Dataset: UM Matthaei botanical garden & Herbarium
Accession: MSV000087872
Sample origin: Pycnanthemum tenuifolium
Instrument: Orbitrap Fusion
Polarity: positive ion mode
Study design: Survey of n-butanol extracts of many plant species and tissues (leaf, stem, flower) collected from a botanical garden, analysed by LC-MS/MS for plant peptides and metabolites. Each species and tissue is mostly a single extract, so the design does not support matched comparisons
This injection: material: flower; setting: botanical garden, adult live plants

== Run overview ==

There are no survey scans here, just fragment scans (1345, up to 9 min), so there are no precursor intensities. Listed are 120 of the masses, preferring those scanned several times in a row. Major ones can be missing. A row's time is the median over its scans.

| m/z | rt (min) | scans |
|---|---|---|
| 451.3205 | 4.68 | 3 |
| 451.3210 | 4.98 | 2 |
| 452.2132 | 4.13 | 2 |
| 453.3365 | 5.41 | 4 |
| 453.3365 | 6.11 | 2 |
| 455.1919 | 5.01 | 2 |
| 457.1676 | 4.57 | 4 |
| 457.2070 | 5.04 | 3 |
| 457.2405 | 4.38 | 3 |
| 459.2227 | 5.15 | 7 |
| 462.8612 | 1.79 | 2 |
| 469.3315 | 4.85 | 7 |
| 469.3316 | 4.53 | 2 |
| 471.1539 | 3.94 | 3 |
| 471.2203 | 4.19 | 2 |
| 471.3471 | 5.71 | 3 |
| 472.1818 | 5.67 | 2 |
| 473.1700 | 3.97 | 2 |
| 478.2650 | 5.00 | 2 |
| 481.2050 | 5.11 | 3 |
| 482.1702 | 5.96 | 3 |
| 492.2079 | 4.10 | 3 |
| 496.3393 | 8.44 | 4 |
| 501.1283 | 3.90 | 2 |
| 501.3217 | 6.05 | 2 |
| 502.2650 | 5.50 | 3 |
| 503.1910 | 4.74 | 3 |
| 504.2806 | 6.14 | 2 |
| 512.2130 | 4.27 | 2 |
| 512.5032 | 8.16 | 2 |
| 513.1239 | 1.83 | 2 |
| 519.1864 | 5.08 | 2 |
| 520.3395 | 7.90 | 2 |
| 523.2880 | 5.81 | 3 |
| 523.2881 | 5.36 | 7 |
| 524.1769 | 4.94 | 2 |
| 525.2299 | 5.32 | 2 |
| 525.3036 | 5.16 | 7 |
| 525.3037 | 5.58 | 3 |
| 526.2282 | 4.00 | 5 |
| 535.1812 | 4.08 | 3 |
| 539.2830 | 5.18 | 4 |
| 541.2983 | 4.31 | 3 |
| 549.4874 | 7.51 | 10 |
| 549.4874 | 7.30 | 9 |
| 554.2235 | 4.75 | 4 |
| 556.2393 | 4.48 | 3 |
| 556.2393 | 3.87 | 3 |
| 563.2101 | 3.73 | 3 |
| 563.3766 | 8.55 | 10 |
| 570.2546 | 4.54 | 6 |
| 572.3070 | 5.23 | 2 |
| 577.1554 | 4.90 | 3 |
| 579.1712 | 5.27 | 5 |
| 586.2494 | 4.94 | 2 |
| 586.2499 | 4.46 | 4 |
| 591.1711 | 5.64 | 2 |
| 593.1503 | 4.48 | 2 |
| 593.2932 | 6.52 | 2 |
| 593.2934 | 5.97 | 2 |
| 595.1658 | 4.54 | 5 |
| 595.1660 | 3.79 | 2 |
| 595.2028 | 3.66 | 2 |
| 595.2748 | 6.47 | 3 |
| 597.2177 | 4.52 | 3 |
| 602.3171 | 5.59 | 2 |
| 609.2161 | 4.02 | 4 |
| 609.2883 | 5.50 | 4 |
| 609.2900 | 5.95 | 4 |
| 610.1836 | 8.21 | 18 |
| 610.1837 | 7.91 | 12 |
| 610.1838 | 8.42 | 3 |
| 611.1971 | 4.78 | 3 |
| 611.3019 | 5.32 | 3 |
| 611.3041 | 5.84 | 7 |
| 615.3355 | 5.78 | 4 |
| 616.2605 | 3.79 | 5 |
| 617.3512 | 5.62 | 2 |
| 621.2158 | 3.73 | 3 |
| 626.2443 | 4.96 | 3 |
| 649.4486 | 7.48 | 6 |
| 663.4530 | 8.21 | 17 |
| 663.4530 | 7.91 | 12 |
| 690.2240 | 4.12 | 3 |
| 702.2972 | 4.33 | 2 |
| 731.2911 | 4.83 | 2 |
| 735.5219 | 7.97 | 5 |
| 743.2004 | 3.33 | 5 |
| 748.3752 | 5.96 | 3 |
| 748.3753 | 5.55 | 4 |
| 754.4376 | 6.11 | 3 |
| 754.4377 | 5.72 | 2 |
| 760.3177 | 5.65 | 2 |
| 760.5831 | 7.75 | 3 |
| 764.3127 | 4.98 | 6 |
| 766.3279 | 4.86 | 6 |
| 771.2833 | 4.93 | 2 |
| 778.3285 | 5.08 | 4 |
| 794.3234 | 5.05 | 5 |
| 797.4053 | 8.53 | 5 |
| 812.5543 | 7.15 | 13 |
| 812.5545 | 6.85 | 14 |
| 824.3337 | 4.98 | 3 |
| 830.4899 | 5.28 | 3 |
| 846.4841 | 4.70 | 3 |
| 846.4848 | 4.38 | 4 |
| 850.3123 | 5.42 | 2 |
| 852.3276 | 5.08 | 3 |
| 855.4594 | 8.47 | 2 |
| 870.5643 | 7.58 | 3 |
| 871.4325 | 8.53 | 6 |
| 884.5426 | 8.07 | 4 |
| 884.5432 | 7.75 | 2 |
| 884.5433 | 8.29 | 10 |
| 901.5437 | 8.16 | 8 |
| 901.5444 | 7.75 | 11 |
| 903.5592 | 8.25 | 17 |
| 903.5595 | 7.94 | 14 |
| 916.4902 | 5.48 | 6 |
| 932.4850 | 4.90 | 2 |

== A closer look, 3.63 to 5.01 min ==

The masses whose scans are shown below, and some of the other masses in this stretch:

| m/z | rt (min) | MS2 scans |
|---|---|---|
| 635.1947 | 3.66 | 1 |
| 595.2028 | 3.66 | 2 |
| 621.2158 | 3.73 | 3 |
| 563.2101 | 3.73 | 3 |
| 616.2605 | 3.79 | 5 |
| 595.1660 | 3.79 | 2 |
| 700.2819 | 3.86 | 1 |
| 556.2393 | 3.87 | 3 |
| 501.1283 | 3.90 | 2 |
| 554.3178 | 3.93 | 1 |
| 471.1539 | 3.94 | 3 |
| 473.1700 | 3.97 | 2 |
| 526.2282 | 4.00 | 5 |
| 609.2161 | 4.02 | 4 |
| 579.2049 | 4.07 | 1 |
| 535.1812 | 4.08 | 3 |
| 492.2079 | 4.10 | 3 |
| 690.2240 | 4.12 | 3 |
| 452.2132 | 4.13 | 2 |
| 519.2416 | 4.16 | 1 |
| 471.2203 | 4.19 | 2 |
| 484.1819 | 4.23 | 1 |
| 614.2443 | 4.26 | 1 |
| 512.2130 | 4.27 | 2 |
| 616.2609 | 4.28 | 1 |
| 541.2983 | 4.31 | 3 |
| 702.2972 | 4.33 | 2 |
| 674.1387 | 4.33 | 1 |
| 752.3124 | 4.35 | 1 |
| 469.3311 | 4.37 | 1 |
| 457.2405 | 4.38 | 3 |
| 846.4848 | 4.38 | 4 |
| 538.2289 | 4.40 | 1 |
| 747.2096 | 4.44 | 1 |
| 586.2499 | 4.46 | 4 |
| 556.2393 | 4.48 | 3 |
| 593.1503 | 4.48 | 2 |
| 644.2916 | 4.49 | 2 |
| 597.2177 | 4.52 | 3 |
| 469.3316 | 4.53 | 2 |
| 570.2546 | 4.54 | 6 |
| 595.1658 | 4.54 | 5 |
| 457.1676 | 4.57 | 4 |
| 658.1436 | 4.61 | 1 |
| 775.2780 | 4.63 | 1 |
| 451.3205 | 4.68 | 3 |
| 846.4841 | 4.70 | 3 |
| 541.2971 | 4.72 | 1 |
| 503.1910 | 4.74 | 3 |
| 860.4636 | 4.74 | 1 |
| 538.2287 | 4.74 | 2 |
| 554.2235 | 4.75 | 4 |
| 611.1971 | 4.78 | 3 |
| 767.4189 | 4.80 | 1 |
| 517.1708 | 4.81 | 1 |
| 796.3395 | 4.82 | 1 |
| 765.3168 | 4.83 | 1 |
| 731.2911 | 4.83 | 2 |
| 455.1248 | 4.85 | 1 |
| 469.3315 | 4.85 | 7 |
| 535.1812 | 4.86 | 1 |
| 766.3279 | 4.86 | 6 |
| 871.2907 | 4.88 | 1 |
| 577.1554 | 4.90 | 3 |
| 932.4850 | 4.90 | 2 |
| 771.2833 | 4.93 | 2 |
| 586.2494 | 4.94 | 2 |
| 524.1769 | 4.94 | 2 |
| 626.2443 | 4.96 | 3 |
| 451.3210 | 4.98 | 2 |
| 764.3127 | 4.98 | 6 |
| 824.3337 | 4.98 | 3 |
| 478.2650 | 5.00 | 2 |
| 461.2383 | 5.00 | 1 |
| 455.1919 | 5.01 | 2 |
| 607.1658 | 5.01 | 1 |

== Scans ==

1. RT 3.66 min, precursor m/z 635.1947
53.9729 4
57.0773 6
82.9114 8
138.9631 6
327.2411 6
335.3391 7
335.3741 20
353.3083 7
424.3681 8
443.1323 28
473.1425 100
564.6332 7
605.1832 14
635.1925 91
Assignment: Neutral losses: CH2O to 605.1832, C6H10O5 to 473.1425.

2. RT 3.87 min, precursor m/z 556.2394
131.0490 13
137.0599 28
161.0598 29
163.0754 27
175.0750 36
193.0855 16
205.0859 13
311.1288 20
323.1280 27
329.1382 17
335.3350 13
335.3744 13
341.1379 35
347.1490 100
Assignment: Ion C26H38NO12+, likely [M+NH4]+ of C26H34O12; structure open. Confidence 0.96.
Peak formulas, by exact mass:
- 131.0490 C9H7O+
- 137.0599 C8H9O2+
- 161.0598 C10H9O2+
- 163.0754 C10H11O2+
- 175.0750 C11H11O2+
- 193.0855 C11H13O3+
- 205.0859 C12H13O3+
- 329.1382 C19H21O5+
- 347.1490 C19H23O6+

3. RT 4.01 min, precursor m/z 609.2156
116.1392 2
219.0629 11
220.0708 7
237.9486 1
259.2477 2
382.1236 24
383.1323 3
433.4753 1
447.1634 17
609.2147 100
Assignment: Ion C27H38NaO14+, likely [M+Na]+ of C27H38O14; structure open. Confidence 0.99. Class: Lignan glycosides.
Peak formulas, by exact mass:
- 219.0629 C10H12NaO4+
- 220.0708 C10H13NaO4+•
- 382.1236 C16H23NaO9+•
- 447.1634 C21H28NaO9+ (loss of C6H10O5)
- 609.2147 C27H38NaO14+ precursor
Candidates for C27H38O14 [M+Na]+, with the chance of each:
- COc1cc(C(O)C(CO)Oc2c(OC)cc(CCCO)cc2OC2OC(CO)C(O)C(O)C2O)cc(OC)c1O (in silico), p=8%
- COc1cc(C(C)O)cc(OC)c1OC(CO)C(O)c1cc(OC)c(OC2OC(CO)C(O)C(O)C2O)c(OC)c1 (in silico), p=6%
- something else, p=86%

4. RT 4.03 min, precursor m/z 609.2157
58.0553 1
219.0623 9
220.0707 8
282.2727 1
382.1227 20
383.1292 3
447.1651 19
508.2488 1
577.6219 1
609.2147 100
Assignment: Ion C27H38NaO14+, likely [M+Na]+ of C27H38O14; structure open. Confidence 0.99. Class: Lignan glycosides.
Peak formulas, by exact mass:
- 219.0623 C10H12NaO4+
- 220.0707 C10H13NaO4+•
- 382.1227 C16H23NaO9+•
- 383.1292 C16H24NaO9+
- 447.1651 C23H27O9+
- 609.2147 C27H38NaO14+ precursor
Candidates for C27H38O14 [M+Na]+, with the chance of each:
- COc1cc(C(O)C(CO)Oc2c(OC)cc(CCCO)cc2OC2OC(CO)C(O)C(O)C2O)cc(OC)c1O (in silico), p=8%
- COc1cc(C(C)O)cc(OC)c1OC(CO)C(O)c1cc(OC)c(OC2OC(CO)C(O)C(O)C2O)c(OC)c1 (in silico), p=6%
- something else, p=86%

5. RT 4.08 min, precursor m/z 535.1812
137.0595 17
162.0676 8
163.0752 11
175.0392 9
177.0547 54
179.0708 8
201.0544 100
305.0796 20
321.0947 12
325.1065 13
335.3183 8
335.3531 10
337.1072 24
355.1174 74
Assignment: Ion formula C26H31O12+; adduct and structure open. Confidence 1.00.
Peak formulas, by exact mass:
- 137.0595 C8H9O2+
- 163.0752 C10H11O2+
- 175.0392 C10H7O3+
- 177.0547 C10H9O3+
- 179.0708 C10H11O3+
- 201.0544 C12H9O3+
- 325.1065 C19H17O5+
- 337.1072 C20H17O5+ (loss of C6H14O7)
- 355.1174 C20H19O6+ (loss of C6H12O6)

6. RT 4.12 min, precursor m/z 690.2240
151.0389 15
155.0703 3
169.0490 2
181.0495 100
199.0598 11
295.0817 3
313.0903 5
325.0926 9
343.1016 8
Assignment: Ion C29H40NO18+, likely [M+NH4]+ of C29H36O18; structure open. Confidence 0.98. Class: Tannins.
Peak formulas, by exact mass:
- 151.0389 C8H7O3+
- 181.0495 C9H9O4+
- 199.0598 C9H11O5+
- 313.0903 C14H17O8+
- 325.0926 C15H17O8+
- 343.1016 C15H19O9+

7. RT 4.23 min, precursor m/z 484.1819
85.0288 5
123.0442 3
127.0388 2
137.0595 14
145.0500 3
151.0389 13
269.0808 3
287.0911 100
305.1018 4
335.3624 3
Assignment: Ion C22H30NO11+, likely [M+NH4]+ of C22H26O11; structure open. Confidence 0.97.
Peak formulas, by exact mass:
- 85.0288 C4H5O2+
- 137.0595 C8H9O2+
- 151.0389 C8H7O3+
- 287.0911 C16H15O5+ (loss of C6H15NO6)

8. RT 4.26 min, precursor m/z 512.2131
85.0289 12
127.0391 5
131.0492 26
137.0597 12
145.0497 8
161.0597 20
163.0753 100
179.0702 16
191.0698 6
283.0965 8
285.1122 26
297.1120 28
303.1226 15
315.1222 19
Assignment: Ion C24H34NO11+, likely [M+NH4]+ of C24H30O11; structure open. Confidence 0.99.
Peak formulas, by exact mass:
- 85.0289 C4H5O2+
- 127.0391 C6H7O3+
- 131.0492 C9H7O+
- 137.0597 C8H9O2+
- 145.0497 C6H9O4+
- 161.0597 C10H9O2+
- 163.0753 C10H11O2+
- 179.0702 C10H11O3+
- 191.0698 C11H11O3+
- 285.1122 C17H17O4+
- 303.1226 C17H19O5+
- 315.1222 C18H19O5+ (loss of C6H15NO6)

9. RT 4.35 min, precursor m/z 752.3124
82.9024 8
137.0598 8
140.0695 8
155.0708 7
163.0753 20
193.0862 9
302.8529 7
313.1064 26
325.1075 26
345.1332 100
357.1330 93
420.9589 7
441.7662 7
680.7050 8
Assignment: Ion C36H50NO16+, likely [M+NH4]+ of C36H46O16; structure open. Confidence 0.92.
Peak formulas, by exact mass:
- 137.0598 C8H9O2+
- 155.0708 C8H11O3+
- 163.0753 C10H11O2+
- 193.0862 C11H13O3+
- 313.1064 C18H17O5+
- 325.1075 C19H17O5+
- 345.1332 C19H21O6+
- 357.1330 C20H21O6+

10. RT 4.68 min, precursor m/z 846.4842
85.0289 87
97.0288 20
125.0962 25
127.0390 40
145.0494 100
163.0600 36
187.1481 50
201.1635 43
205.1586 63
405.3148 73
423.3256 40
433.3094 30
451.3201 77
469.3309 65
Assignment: Ion C42H72NO16+, likely [M+NH4]+ of C42H68O16; structure open. Confidence 1.00. Class: Prenol lipids.
Peak formulas, by exact mass:
- 85.0289 C4H5O2+
- 97.0288 C5H5O2+
- 125.0962 C8H13O+
- 127.0390 C6H7O3+
- 145.0494 C6H9O4+
- 163.0600 C6H11O5+
- 187.1481 C14H19+
- 201.1635 C15H21+
- 205.1586 C14H21O+
- 405.3148 C29H41O+
- 423.3256 C29H43O2+
- 433.3094 C30H41O2+
- 451.3201 C30H43O3+
- 469.3309 C30H45O4+

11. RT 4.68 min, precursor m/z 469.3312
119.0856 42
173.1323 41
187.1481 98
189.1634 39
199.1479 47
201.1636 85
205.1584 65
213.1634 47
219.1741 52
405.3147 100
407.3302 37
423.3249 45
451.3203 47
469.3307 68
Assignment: Level 3: related to the [M+H]+ ion of a known compound, C=C(C)C1CCC2(C(=O)O)CCC3(C)C(CCC4C5(C)CCC(=O)C(C)(C)C5C(O)CC43C)C12, with -H2 (-2.0157 Da). 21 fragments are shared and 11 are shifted. Formula C30H44O4, [M+H]+. Treat the relationship as a lead only.
Peak formulas, by exact mass:
- 119.0856 C9H11+
- 173.1323 C13H17+
- 187.1481 C14H19+
- 189.1634 C14H21+
- 199.1479 C15H19+
- 201.1636 C15H21+
- 205.1584 C14H21O+
- 213.1634 C16H21+
- 219.1741 C15H23O+
- 405.3147 C29H41O+ (loss of CH2O2 + H2O)
- 407.3302 C29H43O+ (loss of CH2O3)
- 451.3203 C30H43O3+ (loss of H2O)
- 469.3307 C30H45O4+ precursor

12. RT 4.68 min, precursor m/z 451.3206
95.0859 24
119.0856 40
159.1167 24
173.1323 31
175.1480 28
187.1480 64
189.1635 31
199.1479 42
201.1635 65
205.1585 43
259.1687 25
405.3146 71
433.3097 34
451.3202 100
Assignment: Ion formula C30H43O3+; adduct and structure open. Confidence 1.00. Class: Prenol lipids.
Peak formulas, by exact mass:
- 95.0859 C7H11+
- 119.0856 C9H11+
- 159.1167 C12H15+
- 173.1323 C13H17+
- 175.1480 C13H19+
- 187.1480 C14H19+
- 189.1635 C14H21+
- 199.1479 C15H19+
- 201.1635 C15H21+
- 205.1585 C14H21O+
- 259.1687 C17H23O2+ (loss of C13H20O)
- 405.3146 C29H41O+ (loss of CH2O2)
- 433.3097 C30H41O2+ (loss of H2O)
- 451.3202 C30H43O3+ precursor

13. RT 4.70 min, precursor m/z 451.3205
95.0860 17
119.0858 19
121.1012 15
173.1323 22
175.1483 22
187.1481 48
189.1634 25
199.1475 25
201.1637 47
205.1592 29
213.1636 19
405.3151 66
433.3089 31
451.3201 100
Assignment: Ion formula C30H43O3+; adduct and structure open. Confidence 1.00. Class: Prenol lipids.
Peak formulas, by exact mass:
- 95.0860 C7H11+
- 119.0858 C9H11+
- 121.1012 C9H13+
- 173.1323 C13H17+
- 175.1483 C13H19+
- 187.1481 C14H19+
- 189.1634 C14H21+
- 199.1475 C15H19+
- 201.1637 C15H21+
- 205.1592 C14H21O+
- 213.1636 C16H21+
- 405.3151 C29H41O+ (loss of CH2O2)
- 433.3089 C30H41O2+ (loss of H2O)
- 451.3201 C30H43O3+ precursor

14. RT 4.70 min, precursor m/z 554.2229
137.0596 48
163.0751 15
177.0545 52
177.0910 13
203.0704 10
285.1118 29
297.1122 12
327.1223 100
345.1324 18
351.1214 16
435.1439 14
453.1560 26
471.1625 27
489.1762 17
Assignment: Ion C26H36NO12+, likely [M+NH4]+ of C26H32O12; structure open. Confidence 0.99.
Peak formulas, by exact mass:
- 137.0596 C8H9O2+
- 163.0751 C10H11O2+
- 177.0545 C10H9O3+
- 177.0910 C11H13O2+
- 203.0704 C12H11O3+
- 285.1118 C17H17O4+
- 297.1122 C18H17O4+
- 327.1223 C19H19O5+
- 345.1324 C19H21O6+
- 435.1439 C25H23O7+
- 453.1560 C25H25O8+
- 471.1625 C25H27O9+
- 489.1762 C25H29O10+

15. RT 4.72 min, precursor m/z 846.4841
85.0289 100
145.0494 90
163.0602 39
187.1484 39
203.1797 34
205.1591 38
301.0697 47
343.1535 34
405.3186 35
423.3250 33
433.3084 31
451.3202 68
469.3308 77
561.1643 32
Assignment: Ion C42H72NO16+, likely [M+NH4]+ of C42H68O16; structure open. Confidence 0.96. Class: Prenol lipids.
Peak formulas, by exact mass:
- 85.0289 C4H5O2+
- 145.0494 C6H9O4+
- 163.0602 C6H11O5+
- 187.1484 C14H19+
- 203.1797 C15H23+
- 205.1591 C14H21O+
- 301.0697 C16H13O6+
- 343.1535 C20H23O5+
- 423.3250 C29H43O2+
- 433.3084 C30H41O2+
- 451.3202 C30H43O3+
- 469.3308 C30H45O4+

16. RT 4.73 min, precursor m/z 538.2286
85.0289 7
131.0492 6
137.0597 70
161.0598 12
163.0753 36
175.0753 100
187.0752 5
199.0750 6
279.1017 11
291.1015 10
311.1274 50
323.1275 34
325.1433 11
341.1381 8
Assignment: [M+NH4]+ of C26H32O11; a weak lead is COc1cc(C2Oc3c(OC)cc(C=CCO)cc3C2COC2OC(CO)C(O)C(O)C2O)ccc1O or something close to it. Confidence 0.52. Class: 2-arylbenzofuran flavonoids.
Peak formulas, by exact mass:
- 85.0289 C4H5O2+
- 131.0492 C9H7O+
- 137.0597 C8H9O2+
- 161.0598 C10H9O2+
- 163.0753 C10H11O2+
- 175.0753 C11H11O2+
- 187.0752 C12H11O2+
- 199.0750 C13H11O2+
- 279.1017 C18H15O3+
- 291.1015 C19H15O3+
- 311.1274 C19H19O4+
- 325.1433 C20H21O4+
- 341.1381 C20H21O5+ (loss of C6H15NO6)

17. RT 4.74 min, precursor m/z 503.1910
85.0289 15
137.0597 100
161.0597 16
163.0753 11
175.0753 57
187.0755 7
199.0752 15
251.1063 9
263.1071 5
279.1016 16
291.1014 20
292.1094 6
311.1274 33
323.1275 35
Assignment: Comes out with scan 16, and the two masses fit one molecule, C26H32O11, as [M+NH4]+ there and [M+H-H2O]+ here. That would make the ion C26H31O10+.
Peak formulas, by exact mass:
- 85.0289 C4H5O2+
- 137.0597 C8H9O2+
- 161.0597 C10H9O2+
- 163.0753 C10H11O2+
- 175.0753 C11H11O2+
- 187.0755 C12H11O2+
- 199.0752 C13H11O2+
- 251.1063 C17H15O2+
- 263.1071 C18H15O2+
- 279.1016 C18H15O3+
- 291.1014 C19H15O3+
- 311.1274 C19H19O4+ (loss of C7H12O6)
- 323.1275 C20H19O4+ (loss of C6H12O6)

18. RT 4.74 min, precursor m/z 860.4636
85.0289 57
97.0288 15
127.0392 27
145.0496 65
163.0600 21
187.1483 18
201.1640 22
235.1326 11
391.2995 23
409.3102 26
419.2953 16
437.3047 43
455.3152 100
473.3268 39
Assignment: Ion C42H70NO17+, likely [M+NH4]+ of C42H66O17; structure open. Confidence 1.00. Class: Prenol lipids.
Peak formulas, by exact mass:
- 85.0289 C4H5O2+
- 97.0288 C5H5O2+
- 127.0392 C6H7O3+
- 145.0496 C6H9O4+
- 163.0600 C6H11O5+
- 187.1483 C14H19+
- 201.1640 C15H21+
- 235.1326 C14H19O3+
- 391.2995 C28H39O+
- 409.3102 C28H41O2+
- 419.2953 C29H39O2+
- 437.3047 C29H41O3+
- 455.3152 C29H43O4+
- 473.3268 C29H45O5+

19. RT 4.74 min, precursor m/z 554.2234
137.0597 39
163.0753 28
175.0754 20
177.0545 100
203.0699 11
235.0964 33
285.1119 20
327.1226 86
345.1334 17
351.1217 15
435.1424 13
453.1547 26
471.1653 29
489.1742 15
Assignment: Ion C26H36NO12+, likely [M+NH4]+ of C26H32O12; structure open. Confidence 0.97.
Peak formulas, by exact mass:
- 137.0597 C8H9O2+
- 163.0753 C10H11O2+
- 175.0754 C11H11O2+
- 177.0545 C10H9O3+
- 203.0699 C12H11O3+
- 235.0964 C13H15O4+
- 285.1119 C17H17O4+
- 327.1226 C19H19O5+
- 345.1334 C19H21O6+
- 435.1424 C25H23O7+
- 453.1547 C25H25O8+
- 471.1653 C25H27O9+
- 489.1742 C25H29O10+

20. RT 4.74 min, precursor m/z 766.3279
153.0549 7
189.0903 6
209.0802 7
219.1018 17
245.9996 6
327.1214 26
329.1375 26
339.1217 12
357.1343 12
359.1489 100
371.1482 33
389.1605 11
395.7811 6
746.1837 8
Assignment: Ion C37H52NO16+, likely [M+NH4]+ of C37H48O16; structure open. Confidence 0.96.
Peak formulas, by exact mass:
- 153.0549 C8H9O3+
- 189.0903 C12H13O2+
- 209.0802 C11H13O4+
- 219.1018 C13H15O3+
- 327.1214 C19H19O5+
- 329.1375 C19H21O5+
- 339.1217 C20H19O5+
- 357.1343 C20H21O6+
- 359.1489 C20H23O6+
- 371.1482 C21H23O6+
- 389.1605 C21H25O7+

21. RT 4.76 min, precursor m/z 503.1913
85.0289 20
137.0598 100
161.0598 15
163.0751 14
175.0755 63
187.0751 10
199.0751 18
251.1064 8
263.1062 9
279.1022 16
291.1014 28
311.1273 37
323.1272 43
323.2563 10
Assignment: Elutes with scan 16, and the two masses fit one molecule, C26H32O11, as [M+NH4]+ there and [M+H-H2O]+ here. The ion is then C26H31O10+.
Peak formulas, by exact mass:
- 85.0289 C4H5O2+
- 137.0598 C8H9O2+
- 161.0598 C10H9O2+
- 163.0751 C10H11O2+
- 175.0755 C11H11O2+
- 187.0751 C12H11O2+
- 199.0751 C13H11O2+
- 251.1064 C17H15O2+
- 263.1062 C18H15O2+
- 279.1022 C18H15O3+
- 291.1014 C19H15O3+
- 311.1273 C19H19O4+ (loss of C7H12O6)
- 323.1272 C20H19O4+ (loss of C6H12O6)

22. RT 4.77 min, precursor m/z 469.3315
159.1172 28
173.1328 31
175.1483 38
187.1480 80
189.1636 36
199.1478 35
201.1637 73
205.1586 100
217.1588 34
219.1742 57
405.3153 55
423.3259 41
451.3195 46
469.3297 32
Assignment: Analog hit: a known compound | C=C(C)C1CCC2(C(=O)O)CCC3(C)C(CCC4C5(C)CCC(=O)C(C)(C)C5C(O)CC43C)C12 | [M+H]+ | delta -2.0157 | -H2. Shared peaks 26, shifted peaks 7. That gives C30H44O4 ([M+H]+). The scaffold is a hypothesis.
Peak formulas, by exact mass:
- 159.1172 C12H15+
- 173.1328 C13H17+
- 175.1483 C13H19+
- 187.1480 C14H19+
- 189.1636 C14H21+
- 199.1478 C15H19+
- 201.1637 C15H21+
- 205.1586 C14H21O+
- 217.1588 C15H21O+
- 219.1742 C15H23O+
- 405.3153 C29H41O+ (loss of CH2O2 + H2O)
- 451.3195 C30H43O3+ (loss of H2O)
- 469.3297 C30H45O4+ precursor

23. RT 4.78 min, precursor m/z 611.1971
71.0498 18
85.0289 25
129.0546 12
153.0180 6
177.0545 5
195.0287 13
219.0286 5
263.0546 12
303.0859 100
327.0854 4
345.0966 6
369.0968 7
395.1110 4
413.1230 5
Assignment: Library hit: Neohesperidin; C28H34O15; [M+H]+; c1c(OC2OC(CO)C(O)C(O)C2OC2OC(C)C(O)C(O)C2O)cc2c(c1O)C(=O)CC(c1ccc(OC)c(O)c1)O2. Alternative with the same formula: Hesperidin (COc1ccc(C2CC(=O)c3c(O)cc(OC4OC(COC5OC(C)C(O)C(O)C5O)C(O)C(O)C4O)cc3O2)cc1O). Compound class: Flavonoids.
Peak formulas, by exact mass:
- 71.0498 C4H7O+
- 85.0289 C4H5O2+
- 129.0546 C6H9O3+
- 153.0180 C7H5O4+
- 177.0545 C10H9O3+
- 195.0287 C9H7O5+
- 219.0286 C11H7O5+
- 263.0546 C13H11O6+
- 303.0859 C16H15O6+
- 327.0854 C18H15O6+
- 345.0966 C18H17O7+
- 369.0968 C20H17O7+
- 413.1230 C22H21O8+ (loss of C6H14O7)

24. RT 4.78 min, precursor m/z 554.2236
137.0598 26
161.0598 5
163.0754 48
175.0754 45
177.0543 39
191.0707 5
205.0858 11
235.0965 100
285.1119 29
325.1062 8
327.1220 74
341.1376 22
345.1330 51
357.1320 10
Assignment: Ion C26H36NO12+, likely [M+NH4]+ of C26H32O12; structure open. Confidence 0.99.
Peak formulas, by exact mass:
- 137.0598 C8H9O2+
- 161.0598 C10H9O2+
- 163.0754 C10H11O2+
- 175.0754 C11H11O2+
- 177.0543 C10H9O3+
- 191.0707 C11H11O3+
- 205.0858 C12H13O3+
- 235.0965 C13H15O4+
- 285.1119 C17H17O4+
- 327.1220 C19H19O5+
- 341.1376 C20H21O5+
- 345.1330 C19H21O6+
- 357.1320 C20H21O6+ (loss of C6H15NO6)
Candidates for C26H32O12 [M+NH4]+, with the chance of each:
- COc1cc(C2Oc3c(OC)cc(CCC(=O)O)cc3C2COC2OC(CO)C(O)C(O)C2O)ccc1O (in silico), p=8%
- 1-Hydroxypinoresinol 1-O-glucoside, COc1cc(C2OCC3(OC4OC(CO)C(O)C(O)C4O)C(c4ccc(O)c(OC)c4)OCC23)ccc1O, p=6%
- something else, p=86%

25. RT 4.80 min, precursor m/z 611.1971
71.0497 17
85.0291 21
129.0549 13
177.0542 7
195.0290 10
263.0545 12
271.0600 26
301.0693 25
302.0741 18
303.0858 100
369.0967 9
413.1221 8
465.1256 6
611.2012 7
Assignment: Neohesperidin, COc1ccc(C2CC(=O)c3c(O)cc(OC4OC(CO)C(O)C(O)C4OC4OC(C)C(O)C(O)C4O)cc3O2)cc1O or a close isomer (C28H34O15, [M+H]+). Confidence 0.94. Class: Flavonoids.
Peak formulas, by exact mass:
- 71.0497 C4H7O+
- 85.0291 C4H5O2+
- 129.0549 C6H9O3+
- 177.0542 C10H9O3+
- 195.0290 C9H7O5+
- 263.0545 C13H11O6+
- 271.0600 C15H11O5+
- 301.0693 C16H13O6+
- 303.0858 C16H15O6+
- 369.0967 C20H17O7+
- 413.1221 C22H21O8+ (loss of C6H14O7)
- 465.1256 C18H25O14+ (loss of C10H10O)
- 611.2012 C28H35O15+ precursor

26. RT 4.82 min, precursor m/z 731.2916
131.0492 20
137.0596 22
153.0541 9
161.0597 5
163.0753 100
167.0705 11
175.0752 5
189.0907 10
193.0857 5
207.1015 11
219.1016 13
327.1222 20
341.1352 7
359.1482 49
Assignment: Elutes with scan 20, and together they fit one molecule, C37H48O16, as [M+NH4]+ there and [M+H-H2O]+ here. That would make the ion C37H47O15+.
Peak formulas, by exact mass:
- 131.0492 C9H7O+
- 137.0596 C8H9O2+
- 153.0541 C8H9O3+
- 161.0597 C10H9O2+
- 163.0753 C10H11O2+
- 167.0705 C9H11O3+
- 175.0752 C11H11O2+
- 189.0907 C12H13O2+
- 193.0857 C11H13O3+
- 207.1015 C12H15O3+
- 219.1016 C13H15O3+
- 327.1222 C19H19O5+
- 359.1482 C20H23O6+

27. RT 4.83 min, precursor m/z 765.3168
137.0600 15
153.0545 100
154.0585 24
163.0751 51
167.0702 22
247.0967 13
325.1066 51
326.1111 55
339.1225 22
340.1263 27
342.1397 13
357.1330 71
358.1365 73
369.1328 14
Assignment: [M+NH4]+ of C37H46O16; a weak lead is COc1cc(C2OC(c3cc(OC)c(OC(CO)C(O)c4ccc(OC5OC(CO)C(O)C(O)C5O)c(OC)c4)c(OC)c3)C3COCC23)ccc1O or something close to it. Confidence 0.52. Class: Lignan glycosides. What was isolated is the M+1 isotope of that ion.

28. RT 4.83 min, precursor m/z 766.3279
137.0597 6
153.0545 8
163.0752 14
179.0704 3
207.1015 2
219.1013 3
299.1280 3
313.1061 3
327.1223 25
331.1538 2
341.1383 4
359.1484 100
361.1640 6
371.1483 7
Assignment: Ion C37H52NO16+, likely [M+NH4]+ of C37H48O16; structure open. Confidence 0.98. Class: 2-arylbenzofuran flavonoids.
Peak formulas, by exact mass:
- 137.0597 C8H9O2+
- 153.0545 C8H9O3+
- 163.0752 C10H11O2+
- 327.1223 C19H19O5+
- 341.1383 C20H21O5+
- 359.1484 C20H23O6+
- 361.1640 C20H25O6+
- 371.1483 C21H23O6+

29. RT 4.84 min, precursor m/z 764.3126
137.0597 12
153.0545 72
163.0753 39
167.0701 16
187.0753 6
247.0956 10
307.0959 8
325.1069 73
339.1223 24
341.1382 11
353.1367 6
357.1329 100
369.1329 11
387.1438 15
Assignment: Ion C37H50NO16+, likely [M+NH4]+ of C37H46O16; structure open. Confidence 0.95.
Peak formulas, by exact mass:
- 137.0597 C8H9O2+
- 153.0545 C8H9O3+
- 163.0753 C10H11O2+
- 167.0701 C9H11O3+
- 187.0753 C12H11O2+
- 247.0956 C14H15O4+
- 307.0959 C19H15O4+
- 325.1069 C19H17O5+
- 339.1223 C20H19O5+
- 341.1382 C20H21O5+
- 353.1367 C21H21O5+
- 357.1329 C20H21O6+
- 369.1329 C21H21O6+
- 387.1438 C21H23O7+
Candidates for C37H46O16 [M+NH4]+, with the chance of each:
- COc1cc(C(O)C(CO)Oc2c(OC)cc(C3Oc4c(OC)cc(C=CCO)cc4C3COC3OC(CO)C(O)C(O)C3O)cc2OC)ccc1O, p=12%
- COc1cc(C(O)C(CO)Oc2c(OC)cc(C3Oc4c(OC)cc(C=CCO)cc4C3CO)cc2OC)ccc1OC1OC(CO)C(O)C(O)C1O (in silico), p=3%
- something else, p=85%

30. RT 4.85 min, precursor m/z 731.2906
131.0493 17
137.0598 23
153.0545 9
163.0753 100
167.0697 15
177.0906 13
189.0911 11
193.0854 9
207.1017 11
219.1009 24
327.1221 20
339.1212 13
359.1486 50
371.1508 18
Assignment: Comes out with scan 20, and the two masses fit one molecule, C37H48O16, as [M+NH4]+ there and [M+H-H2O]+ here. So this ion is probably C37H47O15+.
Peak formulas, by exact mass:
- 131.0493 C9H7O+
- 137.0598 C8H9O2+
- 153.0545 C8H9O3+
- 163.0753 C10H11O2+
- 167.0697 C9H11O3+
- 177.0906 C11H13O2+
- 189.0911 C12H13O2+
- 193.0854 C11H13O3+
- 207.1017 C12H15O3+
- 219.1009 C13H15O3+
- 327.1221 C19H19O5+
- 339.1212 C20H19O5+
- 359.1486 C20H23O6+
- 371.1508 C21H23O6+

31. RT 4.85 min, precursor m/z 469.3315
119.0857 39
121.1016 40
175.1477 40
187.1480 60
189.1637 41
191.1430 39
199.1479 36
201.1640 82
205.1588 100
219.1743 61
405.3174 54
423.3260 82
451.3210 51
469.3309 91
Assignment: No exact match. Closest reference: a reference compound, C=C(C)C1CCC2(C(=O)O)CCC3(C)C(CCC4C5(C)CCC(=O)C(C)(C)C5C(O)CC43C)C12 ([M+H]+ 471.3469), shifted by -2.0157 (-H2). 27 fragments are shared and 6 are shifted. That gives C30H44O4 ([M+H]+). Reads as two fewer hydrogens (one more ring or double bond). The link is tentative.
Peak formulas, by exact mass:
- 119.0857 C9H11+
- 121.1016 C9H13+
- 175.1477 C13H19+
- 187.1480 C14H19+
- 189.1637 C14H21+
- 191.1430 C13H19O+
- 199.1479 C15H19+
- 201.1640 C15H21+
- 205.1588 C14H21O+
- 219.1743 C15H23O+
- 405.3174 C29H41O+ (loss of CH2O2 + H2O)
- 451.3210 C30H43O3+ (loss of H2O)
- 469.3309 C30H45O4+ precursor

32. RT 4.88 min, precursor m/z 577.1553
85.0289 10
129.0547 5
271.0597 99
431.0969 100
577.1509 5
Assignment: Ion C27H29O14+, likely [M+H]+ of C27H28O14; structure open. Confidence 0.99.
Peak formulas, by exact mass:
- 85.0289 C4H5O2+
- 129.0547 C6H9O3+
- 271.0597 C15H11O5+
- 431.0969 C21H19O10+ (loss of C6H10O4)
- 577.1509 C27H29O14+ precursor

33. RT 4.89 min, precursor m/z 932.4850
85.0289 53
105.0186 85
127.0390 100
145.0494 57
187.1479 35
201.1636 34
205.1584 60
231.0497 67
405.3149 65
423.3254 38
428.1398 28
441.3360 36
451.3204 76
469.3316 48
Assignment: Ion formula C45H74NO19+; adduct and structure open. Confidence 1.00.
Peak formulas, by exact mass:
- 85.0289 C4H5O2+
- 105.0186 C3H5O4+
- 127.0390 C6H7O3+
- 145.0494 C6H9O4+
- 187.1479 C14H19+
- 201.1636 C15H21+
- 205.1584 C14H21O+
- 231.0497 C9H11O7+
- 405.3149 C29H41O+
- 423.3254 C29H43O2+
- 428.1398 C15H26NO13+
- 441.3360 C29H45O3+
- 451.3204 C30H43O3+
- 469.3316 C30H45O4+

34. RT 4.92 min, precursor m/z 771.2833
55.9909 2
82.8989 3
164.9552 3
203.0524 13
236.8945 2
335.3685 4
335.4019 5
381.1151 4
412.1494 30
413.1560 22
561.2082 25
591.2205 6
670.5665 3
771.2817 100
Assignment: Appears at about the same time as scan 20, and the two masses fit one molecule, C37H48O16, as [M+NH4]+ there and [M+Na]+ here. That would make the ion C37H48NaO16+.
Peak formulas, by exact mass:
- 203.0524 C6H12NaO6+
- 381.1151 C16H22NaO9+
- 412.1494 C21H25NaO7+•
- 413.1560 C21H26NaO7+
- 561.2082 C30H34NaO9+
- 591.2205 C31H36NaO10+ (loss of C6H12O6)
- 771.2817 C37H48NaO16+ precursor
Candidates for C37H48O16 [M+Na]+, with the chance of each:
- COc1cc(C(OC2OC(CO)C(O)C(O)C2O)C(CO)Oc2c(OC)cc(C3Oc4c(OC)cc(CCCO)cc4C3CO)cc2OC)ccc1O (in silico), p=11%
- COc1cc(C(O)C(COC2OC(CO)C(O)C(O)C2O)Oc2c(OC)cc(C3Oc4c(OC)cc(CCCO)cc4C3CO)cc2OC)ccc1O (in silico), p=4%
- COc1cc(CC2COC(c3cc(OC)c(OC(CO)C(OC4OC(CO)C(O)C(O)C4O)c4ccc(O)c(OC)c4)c(OC)c3)C2CO)ccc1O (in silico), p=3%
- something else, p=82%

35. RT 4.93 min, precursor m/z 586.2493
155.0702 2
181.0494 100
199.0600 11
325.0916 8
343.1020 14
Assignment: Ion C27H40NO13+, likely [M+NH4]+ of C27H36O13; structure open. Confidence 0.99. Class: Tannins.
Peak formulas, by exact mass:
- 181.0494 C9H9O4+
- 199.0600 C9H11O5+
- 325.0916 C15H17O8+
- 343.1020 C15H19O9+

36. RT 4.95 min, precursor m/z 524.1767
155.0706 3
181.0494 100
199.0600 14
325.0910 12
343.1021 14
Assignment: Ion C24H30NO12+, likely [M+NH4]+ of C24H26O12; structure open. Confidence 1.00. Class: Tannins.
Peak formulas, by exact mass:
- 181.0494 C9H9O4+
- 199.0600 C9H11O5+
- 325.0910 C15H17O8+ (loss of C9H13NO4)
- 343.1021 C15H19O9+ (loss of C9H11NO3)
Candidates for C24H26O12 [M+NH4]+, with the chance of each:
- COc1cc(C(=O)OCC2OC(Oc3ccccc3C=CC(=O)O)C(O)C(O)C2O)cc(OC)c1O (in silico), p=13%
- something else, p=87%

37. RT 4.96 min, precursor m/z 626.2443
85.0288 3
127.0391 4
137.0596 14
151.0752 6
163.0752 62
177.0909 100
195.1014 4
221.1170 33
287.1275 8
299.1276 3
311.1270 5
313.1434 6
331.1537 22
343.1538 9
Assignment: Ion C29H40NO14+, likely [M+NH4]+ of C29H36O14; structure open. Confidence 0.90.
Peak formulas, by exact mass:
- 127.0391 C6H7O3+
- 137.0596 C8H9O2+
- 151.0752 C9H11O2+
- 163.0752 C10H11O2+
- 177.0909 C11H13O2+
- 195.1014 C11H15O3+
- 221.1170 C13H17O3+
- 287.1275 C17H19O4+
- 311.1270 C19H19O4+
- 313.1434 C19H21O4+
- 331.1537 C19H23O5+
- 343.1538 C20H23O5+
Candidates for C29H36O14 [M+NH4]+, with the chance of each:
- COc1cc(C2Oc3c(OC)cc(CCCO)cc3C2COC2OC(COC(=O)CC(=O)O)C(O)C(O)C2O)ccc1O (in silico), p=19%
- something else, p=81%

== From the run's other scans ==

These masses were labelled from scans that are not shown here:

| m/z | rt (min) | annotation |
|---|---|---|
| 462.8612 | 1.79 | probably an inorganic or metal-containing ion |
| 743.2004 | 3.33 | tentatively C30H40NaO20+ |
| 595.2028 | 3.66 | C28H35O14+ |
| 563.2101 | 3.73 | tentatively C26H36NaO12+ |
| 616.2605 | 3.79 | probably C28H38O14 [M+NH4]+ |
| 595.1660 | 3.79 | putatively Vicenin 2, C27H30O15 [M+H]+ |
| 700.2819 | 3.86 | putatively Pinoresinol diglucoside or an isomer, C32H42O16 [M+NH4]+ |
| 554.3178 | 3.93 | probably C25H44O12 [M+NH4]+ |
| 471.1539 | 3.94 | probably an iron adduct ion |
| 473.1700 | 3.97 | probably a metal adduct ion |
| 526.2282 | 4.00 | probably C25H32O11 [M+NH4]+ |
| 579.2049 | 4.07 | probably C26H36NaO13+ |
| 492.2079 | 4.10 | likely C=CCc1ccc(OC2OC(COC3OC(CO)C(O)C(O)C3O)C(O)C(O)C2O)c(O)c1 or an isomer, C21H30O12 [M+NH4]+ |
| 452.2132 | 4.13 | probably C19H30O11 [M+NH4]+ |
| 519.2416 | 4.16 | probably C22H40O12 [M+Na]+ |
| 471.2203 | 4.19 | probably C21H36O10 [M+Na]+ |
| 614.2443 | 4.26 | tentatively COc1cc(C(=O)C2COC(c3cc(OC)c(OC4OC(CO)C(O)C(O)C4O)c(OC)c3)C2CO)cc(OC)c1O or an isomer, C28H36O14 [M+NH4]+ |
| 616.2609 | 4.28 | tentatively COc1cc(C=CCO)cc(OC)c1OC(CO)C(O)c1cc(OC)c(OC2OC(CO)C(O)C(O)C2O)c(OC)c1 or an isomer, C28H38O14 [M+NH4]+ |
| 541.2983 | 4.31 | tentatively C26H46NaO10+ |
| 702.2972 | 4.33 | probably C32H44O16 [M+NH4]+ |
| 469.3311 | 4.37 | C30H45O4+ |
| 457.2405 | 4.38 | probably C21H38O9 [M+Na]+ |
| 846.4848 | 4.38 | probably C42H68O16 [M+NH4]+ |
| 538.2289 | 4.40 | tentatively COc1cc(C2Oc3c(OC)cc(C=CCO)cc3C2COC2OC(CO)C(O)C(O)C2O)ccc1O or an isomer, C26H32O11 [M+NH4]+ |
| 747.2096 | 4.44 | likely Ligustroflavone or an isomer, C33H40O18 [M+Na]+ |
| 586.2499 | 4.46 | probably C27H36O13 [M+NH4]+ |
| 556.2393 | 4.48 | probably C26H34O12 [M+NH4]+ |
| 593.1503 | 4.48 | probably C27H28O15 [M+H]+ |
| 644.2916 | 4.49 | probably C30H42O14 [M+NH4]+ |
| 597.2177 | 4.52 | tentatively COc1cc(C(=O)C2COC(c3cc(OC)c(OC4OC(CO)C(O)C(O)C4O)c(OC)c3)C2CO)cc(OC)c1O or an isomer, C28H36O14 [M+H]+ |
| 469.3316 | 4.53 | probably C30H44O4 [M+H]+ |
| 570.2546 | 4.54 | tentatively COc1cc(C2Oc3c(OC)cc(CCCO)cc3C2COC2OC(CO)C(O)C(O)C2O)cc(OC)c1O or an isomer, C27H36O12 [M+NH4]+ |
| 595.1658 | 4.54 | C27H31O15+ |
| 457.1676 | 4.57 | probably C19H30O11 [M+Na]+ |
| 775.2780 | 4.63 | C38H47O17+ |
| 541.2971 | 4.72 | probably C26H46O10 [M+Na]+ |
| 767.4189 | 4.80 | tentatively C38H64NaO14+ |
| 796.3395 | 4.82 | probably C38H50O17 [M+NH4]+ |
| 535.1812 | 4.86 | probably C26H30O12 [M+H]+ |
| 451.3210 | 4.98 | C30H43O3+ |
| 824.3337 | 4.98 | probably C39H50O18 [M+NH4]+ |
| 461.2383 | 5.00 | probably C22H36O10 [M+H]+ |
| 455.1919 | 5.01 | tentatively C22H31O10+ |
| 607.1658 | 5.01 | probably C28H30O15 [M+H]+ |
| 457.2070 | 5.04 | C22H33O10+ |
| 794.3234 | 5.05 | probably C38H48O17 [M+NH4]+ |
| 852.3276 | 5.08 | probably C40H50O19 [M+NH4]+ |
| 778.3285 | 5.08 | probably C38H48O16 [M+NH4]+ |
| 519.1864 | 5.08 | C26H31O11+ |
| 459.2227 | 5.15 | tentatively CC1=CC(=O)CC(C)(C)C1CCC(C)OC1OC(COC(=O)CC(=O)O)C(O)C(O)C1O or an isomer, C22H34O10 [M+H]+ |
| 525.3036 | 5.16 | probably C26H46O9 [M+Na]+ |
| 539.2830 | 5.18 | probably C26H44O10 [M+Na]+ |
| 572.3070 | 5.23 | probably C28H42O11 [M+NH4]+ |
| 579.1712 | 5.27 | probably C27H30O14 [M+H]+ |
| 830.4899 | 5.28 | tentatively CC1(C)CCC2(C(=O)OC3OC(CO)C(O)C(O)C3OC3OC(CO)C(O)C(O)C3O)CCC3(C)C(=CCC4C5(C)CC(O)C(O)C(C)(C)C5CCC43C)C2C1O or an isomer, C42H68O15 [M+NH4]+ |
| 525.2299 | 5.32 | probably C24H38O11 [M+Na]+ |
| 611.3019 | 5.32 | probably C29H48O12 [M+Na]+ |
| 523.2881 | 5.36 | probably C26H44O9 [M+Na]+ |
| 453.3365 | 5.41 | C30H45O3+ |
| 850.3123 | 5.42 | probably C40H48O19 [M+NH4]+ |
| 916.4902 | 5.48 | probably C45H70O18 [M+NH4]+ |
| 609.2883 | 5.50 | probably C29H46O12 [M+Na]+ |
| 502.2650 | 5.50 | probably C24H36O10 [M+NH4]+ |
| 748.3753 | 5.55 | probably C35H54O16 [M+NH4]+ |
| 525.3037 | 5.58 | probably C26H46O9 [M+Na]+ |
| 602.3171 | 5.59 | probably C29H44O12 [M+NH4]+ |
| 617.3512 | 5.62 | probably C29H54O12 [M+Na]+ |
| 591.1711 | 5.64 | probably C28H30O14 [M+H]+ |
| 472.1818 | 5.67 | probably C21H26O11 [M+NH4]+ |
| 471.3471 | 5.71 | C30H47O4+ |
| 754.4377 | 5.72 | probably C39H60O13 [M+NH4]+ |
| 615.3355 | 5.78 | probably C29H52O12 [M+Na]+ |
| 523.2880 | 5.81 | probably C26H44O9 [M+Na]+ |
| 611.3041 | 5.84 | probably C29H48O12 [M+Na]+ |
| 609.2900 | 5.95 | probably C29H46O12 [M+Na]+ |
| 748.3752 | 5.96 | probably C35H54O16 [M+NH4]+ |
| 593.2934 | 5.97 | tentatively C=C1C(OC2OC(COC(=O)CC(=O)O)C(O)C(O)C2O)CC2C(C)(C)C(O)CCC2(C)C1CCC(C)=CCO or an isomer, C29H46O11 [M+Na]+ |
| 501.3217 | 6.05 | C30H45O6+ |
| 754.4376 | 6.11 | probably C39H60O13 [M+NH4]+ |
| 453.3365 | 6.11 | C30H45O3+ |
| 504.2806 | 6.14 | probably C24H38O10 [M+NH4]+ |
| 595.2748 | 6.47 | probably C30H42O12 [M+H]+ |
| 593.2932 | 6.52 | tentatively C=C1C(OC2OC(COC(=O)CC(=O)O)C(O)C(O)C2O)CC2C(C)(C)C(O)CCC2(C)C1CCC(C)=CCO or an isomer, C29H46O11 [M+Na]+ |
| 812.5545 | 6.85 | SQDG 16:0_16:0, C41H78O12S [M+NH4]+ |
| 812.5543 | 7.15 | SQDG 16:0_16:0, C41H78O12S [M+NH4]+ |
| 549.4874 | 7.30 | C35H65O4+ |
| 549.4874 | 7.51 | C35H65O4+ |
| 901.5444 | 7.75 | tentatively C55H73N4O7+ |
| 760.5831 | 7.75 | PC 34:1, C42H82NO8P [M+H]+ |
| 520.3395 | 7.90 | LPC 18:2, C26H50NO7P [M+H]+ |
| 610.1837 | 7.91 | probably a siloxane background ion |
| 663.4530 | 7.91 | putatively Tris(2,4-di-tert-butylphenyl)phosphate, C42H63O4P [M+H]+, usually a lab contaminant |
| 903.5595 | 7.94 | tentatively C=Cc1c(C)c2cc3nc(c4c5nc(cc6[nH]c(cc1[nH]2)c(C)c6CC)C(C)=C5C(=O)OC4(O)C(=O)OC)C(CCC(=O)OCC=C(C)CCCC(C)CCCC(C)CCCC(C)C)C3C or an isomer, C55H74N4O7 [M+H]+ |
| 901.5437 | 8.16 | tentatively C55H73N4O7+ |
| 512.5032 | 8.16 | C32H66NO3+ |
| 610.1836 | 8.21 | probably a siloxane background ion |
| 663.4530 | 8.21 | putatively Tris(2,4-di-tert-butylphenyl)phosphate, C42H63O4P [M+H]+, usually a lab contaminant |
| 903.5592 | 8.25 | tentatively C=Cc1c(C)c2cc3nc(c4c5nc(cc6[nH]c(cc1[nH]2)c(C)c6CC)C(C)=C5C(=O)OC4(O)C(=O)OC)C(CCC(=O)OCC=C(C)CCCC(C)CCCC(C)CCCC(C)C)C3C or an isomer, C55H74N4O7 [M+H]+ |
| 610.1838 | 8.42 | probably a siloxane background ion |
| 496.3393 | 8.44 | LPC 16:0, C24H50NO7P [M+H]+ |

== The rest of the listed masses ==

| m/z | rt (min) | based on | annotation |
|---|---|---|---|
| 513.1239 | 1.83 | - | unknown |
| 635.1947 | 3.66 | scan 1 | unknown |
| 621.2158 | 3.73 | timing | probably [M+Na]+ of the molecule that gives 616.2605 (C28H38O14) |
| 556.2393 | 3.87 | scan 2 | probably C26H34O12 [M+NH4]+ |
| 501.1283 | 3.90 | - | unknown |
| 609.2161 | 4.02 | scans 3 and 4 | probably C27H38O14 [M+Na]+ |
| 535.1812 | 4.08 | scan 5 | C26H31O12+ |
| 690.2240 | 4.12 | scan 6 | probably C29H36O18 [M+NH4]+ |
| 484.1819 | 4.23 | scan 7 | probably C22H26O11 [M+NH4]+ |
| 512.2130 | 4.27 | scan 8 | probably C24H30O11 [M+NH4]+ |
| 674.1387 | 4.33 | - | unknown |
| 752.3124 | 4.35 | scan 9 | probably C36H46O16 [M+NH4]+ |
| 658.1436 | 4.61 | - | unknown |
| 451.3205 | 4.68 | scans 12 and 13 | C30H43O3+ |
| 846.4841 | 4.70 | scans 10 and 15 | probably C42H68O16 [M+NH4]+ |
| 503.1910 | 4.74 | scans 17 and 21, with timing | probably [M+H-H2O]+ of the molecule that gives 538.2287 (C26H32O11) |
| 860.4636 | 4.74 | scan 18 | probably C42H66O17 [M+NH4]+ |
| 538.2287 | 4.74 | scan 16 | tentatively COc1cc(C2Oc3c(OC)cc(C=CCO)cc3C2COC2OC(CO)C(O)C(O)C2O)ccc1O or an isomer, C26H32O11 [M+NH4]+ |
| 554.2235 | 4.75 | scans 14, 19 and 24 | probably C26H32O12 [M+NH4]+ |
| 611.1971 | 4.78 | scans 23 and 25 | putatively Neohesperidin or an isomer, C28H34O15 [M+H]+ |
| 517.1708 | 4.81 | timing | probably [M+H-H2O]+ of the molecule that gives 535.1812 (C26H30O12) |
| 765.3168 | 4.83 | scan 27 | perhaps an isotope peak of C37H50NO16+ |
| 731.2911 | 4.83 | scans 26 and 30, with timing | probably [M+H-H2O]+ of the molecule that gives 766.3279 (C37H48O16) |
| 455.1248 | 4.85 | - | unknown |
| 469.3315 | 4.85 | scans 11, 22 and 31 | probably C30H44O4 [M+H]+ |
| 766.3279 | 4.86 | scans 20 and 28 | probably C37H48O16 [M+NH4]+ |
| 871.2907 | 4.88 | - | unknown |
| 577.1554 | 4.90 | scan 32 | probably C27H28O14 [M+H]+ |
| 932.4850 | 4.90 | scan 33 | C45H74NO19+ |
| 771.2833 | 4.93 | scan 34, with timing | probably [M+Na]+ of the molecule that gives 766.3279 (C37H48O16) |
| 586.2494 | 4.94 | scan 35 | probably C27H36O13 [M+NH4]+ |
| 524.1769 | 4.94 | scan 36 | probably C24H26O12 [M+NH4]+ |
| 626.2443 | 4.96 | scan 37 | probably C29H36O14 [M+NH4]+ |
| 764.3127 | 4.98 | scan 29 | probably C37H46O16 [M+NH4]+ |
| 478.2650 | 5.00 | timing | probably [M+NH4]+ of the molecule that gives 461.2383 (C22H36O10) |
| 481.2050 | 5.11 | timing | probably [M+Na]+ of the molecule that gives 459.2227 (C22H34O10) |
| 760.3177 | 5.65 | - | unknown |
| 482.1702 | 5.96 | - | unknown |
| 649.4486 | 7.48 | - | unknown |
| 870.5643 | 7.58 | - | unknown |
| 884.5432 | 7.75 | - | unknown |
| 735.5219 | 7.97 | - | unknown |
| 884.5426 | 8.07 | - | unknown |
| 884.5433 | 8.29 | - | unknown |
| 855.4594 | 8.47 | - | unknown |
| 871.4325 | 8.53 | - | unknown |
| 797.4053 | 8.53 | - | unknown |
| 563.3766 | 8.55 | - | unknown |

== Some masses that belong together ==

- At 3.79 min, 2 masses probably come from one molecule, C28H38O14: 616.2605 [M+NH4]+ and 621.2158 [M+Na]+.
- At 4.74 min, 2 masses probably come from one molecule, tentatively COc1cc(C2Oc3c(OC)cc(C=CCO)cc3C2COC2OC(CO)C(O)C(O)C2O)ccc1O or an isomer (C26H32O11): 538.2287 [M+NH4]+ and 503.1910 [M+H-H2O]+.
- At 4.86 min, 2 masses probably come from one molecule, C26H30O12: 535.1812 [M+H]+ and 517.1708 [M+H-H2O]+.
- At 4.86 min, 3 masses probably come from one molecule, C37H48O16: 766.3279 [M+NH4]+, 771.2833 [M+Na]+ and 731.2911 [M+H-H2O]+.
- At 5.00 min, 2 masses probably come from one molecule, C22H36O10: 461.2383 [M+H]+ and 478.2650 [M+NH4]+.
- At 5.15 min, 2 masses probably come from one molecule, tentatively CC1=CC(=O)CC(C)(C)C1CCC(C)OC1OC(COC(=O)CC(=O)O)C(O)C(O)C1O or an isomer (C22H34O10): 459.2227 [M+H]+ and 481.2050 [M+Na]+.